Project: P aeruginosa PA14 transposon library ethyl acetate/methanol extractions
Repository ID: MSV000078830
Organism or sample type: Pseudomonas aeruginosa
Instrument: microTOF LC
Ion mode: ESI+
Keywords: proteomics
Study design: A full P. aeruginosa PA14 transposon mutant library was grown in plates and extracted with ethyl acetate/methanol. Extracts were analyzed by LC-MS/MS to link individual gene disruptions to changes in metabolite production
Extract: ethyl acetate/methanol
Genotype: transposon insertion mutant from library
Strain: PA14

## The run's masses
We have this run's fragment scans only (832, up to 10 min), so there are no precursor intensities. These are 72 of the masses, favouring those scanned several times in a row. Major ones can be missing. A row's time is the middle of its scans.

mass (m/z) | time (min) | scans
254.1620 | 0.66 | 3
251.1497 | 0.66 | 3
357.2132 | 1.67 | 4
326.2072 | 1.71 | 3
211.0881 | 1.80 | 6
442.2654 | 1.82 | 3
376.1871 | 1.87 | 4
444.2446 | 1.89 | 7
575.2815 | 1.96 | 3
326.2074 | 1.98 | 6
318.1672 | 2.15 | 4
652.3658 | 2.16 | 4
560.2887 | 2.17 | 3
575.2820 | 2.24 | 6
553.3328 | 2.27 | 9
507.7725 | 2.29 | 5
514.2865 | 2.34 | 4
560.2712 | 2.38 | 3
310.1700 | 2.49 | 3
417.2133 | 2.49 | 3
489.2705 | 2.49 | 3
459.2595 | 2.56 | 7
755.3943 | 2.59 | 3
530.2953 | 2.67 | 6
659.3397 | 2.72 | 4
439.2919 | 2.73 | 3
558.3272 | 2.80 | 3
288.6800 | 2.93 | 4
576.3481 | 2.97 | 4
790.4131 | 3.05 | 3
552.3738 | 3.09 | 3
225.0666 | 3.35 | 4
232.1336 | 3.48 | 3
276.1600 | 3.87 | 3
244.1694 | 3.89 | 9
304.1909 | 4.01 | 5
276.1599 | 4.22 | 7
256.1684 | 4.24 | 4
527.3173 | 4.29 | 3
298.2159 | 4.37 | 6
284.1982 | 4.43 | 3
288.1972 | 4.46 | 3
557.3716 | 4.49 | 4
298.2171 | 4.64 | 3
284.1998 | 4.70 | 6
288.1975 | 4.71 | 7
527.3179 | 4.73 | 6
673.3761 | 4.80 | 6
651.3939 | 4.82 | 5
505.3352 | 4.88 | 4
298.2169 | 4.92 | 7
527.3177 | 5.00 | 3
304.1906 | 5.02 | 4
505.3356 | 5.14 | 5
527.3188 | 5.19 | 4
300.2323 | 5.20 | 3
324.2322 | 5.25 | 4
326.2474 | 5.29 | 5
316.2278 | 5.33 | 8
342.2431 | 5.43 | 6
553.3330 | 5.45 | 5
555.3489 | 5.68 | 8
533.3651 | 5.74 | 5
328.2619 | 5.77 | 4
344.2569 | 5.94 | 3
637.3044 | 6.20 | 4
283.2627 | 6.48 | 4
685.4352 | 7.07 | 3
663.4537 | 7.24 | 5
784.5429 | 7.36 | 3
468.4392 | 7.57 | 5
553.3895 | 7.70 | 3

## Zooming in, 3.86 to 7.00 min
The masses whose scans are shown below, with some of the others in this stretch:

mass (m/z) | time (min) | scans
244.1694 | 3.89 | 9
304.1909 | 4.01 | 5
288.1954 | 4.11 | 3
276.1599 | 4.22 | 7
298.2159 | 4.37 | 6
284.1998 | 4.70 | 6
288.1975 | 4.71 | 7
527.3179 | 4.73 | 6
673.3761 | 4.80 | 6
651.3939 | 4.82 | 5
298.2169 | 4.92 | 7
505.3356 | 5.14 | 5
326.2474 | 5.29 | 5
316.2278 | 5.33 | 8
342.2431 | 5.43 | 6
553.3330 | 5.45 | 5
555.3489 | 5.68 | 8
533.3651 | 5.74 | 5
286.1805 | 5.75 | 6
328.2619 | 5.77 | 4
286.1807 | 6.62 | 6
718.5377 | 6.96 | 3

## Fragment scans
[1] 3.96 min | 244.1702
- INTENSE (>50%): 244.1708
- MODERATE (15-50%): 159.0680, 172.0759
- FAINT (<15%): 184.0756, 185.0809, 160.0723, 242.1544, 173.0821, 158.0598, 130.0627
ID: [M+H]+ of C16H21NO: HHQ, CCCCCCCc1cc(=O)c2ccccc2[nH]1.
Possible structures for C16H21NO [M+H]+ (probability): HHQ, CCCCCCCc1cc(=O)c2ccccc2[nH]1 0.97; other 0.03
Fragment ions: 244.1708 precursor; 172.0759 C11H10NO+ from *CCc1cc(=O)c2ccccc2[nH]1

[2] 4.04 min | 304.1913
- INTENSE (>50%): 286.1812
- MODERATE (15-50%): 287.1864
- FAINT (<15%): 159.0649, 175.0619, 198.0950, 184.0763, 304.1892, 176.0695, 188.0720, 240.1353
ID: Composition C18H26NO3+; not identified further.
Fragment ions: 304.1892 precursor; 286.1812 C18H24NO2+ (loss of H2O); 188.0720 C11H10NO2+; 176.0695 C10H10NO2+

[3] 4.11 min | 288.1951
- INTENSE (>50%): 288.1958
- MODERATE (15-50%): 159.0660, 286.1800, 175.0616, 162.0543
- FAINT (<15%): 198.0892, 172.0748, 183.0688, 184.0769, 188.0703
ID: Composition C18H26NO2+; not identified further. Likely class: Quinolines and derivatives.
Fragment ions: 288.1958 precursor; 188.0703 C11H10NO2+; 172.0748 C11H10NO+; 162.0543 C9H8NO2+

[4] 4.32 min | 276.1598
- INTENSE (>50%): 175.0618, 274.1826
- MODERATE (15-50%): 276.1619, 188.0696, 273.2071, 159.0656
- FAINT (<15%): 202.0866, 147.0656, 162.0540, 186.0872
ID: Composition C16H22NO3+; not identified further. Likely class: Quinolines and derivatives.
Fragment ions: 276.1619 precursor; 202.0866 C12H12NO2+ (loss of C4H10O); 188.0696 C11H10NO2+ (loss of C5H12O); 162.0540 C9H8NO2+

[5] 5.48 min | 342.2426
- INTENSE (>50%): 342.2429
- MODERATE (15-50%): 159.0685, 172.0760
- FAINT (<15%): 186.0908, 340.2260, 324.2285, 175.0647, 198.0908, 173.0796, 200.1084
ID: Composition C22H32NO2+; not identified further.
Fragment ions: 342.2429 precursor; 324.2285 C22H30NO+ (loss of H2O); 200.1084 C13H14NO+; 198.0908 C13H12NO+; 186.0908 C12H12NO+; 172.0760 C11H10NO+

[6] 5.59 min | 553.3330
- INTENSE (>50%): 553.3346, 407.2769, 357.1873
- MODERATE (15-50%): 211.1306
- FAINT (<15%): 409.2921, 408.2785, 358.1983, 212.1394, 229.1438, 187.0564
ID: Ion C28H50NaO9+, likely [M+Na]+ of C28H50O9; structure open.
Possible structures for C28H50O9 [M+Na]+ (probability): CCCCCCC=CCC(CC(=O)OC(CCCCCCC)CC(=O)O)OC1OC(C)C(O)C(O)C1O 0.12; CCCCCCCC=CC(CC(=O)O)OC(=O)CC(CCCCCCC)OC1OC(C)C(O)C(O)C1O (in silico) 0.11; other 0.77
Fragment ions: 553.3346 precursor; 407.2769 C22H40NaO5+; 229.1438 C12H21O4+

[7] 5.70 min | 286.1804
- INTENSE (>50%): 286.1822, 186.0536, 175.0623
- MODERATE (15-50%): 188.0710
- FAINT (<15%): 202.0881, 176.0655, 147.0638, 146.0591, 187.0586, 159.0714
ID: Ion C18H24NO2+, likely [M+H]+ of C18H23NO2; structure open.
Fragment ions: 286.1822 precursor; 202.0881 C12H12NO2+ (loss of C6H12); 188.0710 C11H10NO2+ (loss of C7H14); 186.0536 C11H8NO2+; 146.0591 C9H8NO+

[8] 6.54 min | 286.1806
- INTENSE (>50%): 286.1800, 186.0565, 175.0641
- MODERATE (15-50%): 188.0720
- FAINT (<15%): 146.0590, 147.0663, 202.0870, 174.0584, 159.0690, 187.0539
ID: Ion C18H24NO2+, likely [M+H]+ of C18H23NO2; structure open.
Fragment ions: 286.1800 precursor; 202.0870 C12H12NO2+ (loss of C6H12); 188.0720 C11H10NO2+ (loss of C7H14); 186.0565 C11H8NO2+; 146.0590 C9H8NO+

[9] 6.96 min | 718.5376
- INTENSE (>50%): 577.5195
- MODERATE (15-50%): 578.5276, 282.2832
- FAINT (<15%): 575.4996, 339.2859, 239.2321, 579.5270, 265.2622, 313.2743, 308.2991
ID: Ion C39H77NO8P+, likely [M+H]+ of C39H76NO8P; structure open. Likely class: Glycerophospholipids.
Fragment ions: 578.5276 C33H73NO4P+; 577.5195 C37H69O4+; 339.2859 C21H39O3+; 313.2743 C19H37O3+

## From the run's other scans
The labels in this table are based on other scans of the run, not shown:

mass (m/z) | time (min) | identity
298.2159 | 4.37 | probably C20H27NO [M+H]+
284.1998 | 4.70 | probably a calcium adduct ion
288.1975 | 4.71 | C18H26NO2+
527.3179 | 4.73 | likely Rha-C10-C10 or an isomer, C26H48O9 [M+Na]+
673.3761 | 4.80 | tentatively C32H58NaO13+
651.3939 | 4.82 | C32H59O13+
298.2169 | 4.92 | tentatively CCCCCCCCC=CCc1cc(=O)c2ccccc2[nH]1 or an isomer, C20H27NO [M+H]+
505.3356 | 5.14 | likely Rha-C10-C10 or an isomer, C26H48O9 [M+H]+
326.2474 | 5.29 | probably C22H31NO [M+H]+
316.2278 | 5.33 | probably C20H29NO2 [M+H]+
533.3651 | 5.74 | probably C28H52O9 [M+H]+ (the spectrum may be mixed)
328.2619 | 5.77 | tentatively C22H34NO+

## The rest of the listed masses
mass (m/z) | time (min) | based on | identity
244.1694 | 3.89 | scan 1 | HHQ, C16H21NO [M+H]+
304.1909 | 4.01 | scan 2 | C18H26NO3+
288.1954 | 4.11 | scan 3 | C18H26NO2+
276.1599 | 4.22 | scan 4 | C16H22NO3+
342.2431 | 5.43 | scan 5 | C22H32NO2+
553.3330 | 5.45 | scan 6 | probably C28H50O9 [M+Na]+
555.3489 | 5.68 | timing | probably [M+Na]+ of the molecule that gives 533.3651 (C28H52O9)
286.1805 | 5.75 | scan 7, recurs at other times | probably C18H23NO2 [M+H]+ (perhaps background, or a peak's tail)
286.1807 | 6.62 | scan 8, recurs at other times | probably C18H23NO2 [M+H]+ (perhaps background, or a peak's tail)
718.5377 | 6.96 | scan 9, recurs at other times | probably C39H76NO8P [M+H]+ (perhaps background, or a peak's tail)

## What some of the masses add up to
- At 5.74 min, 2 masses probably come from one molecule, C28H52O9: 533.3651 [M+H]+ and 555.3489 [M+Na]+.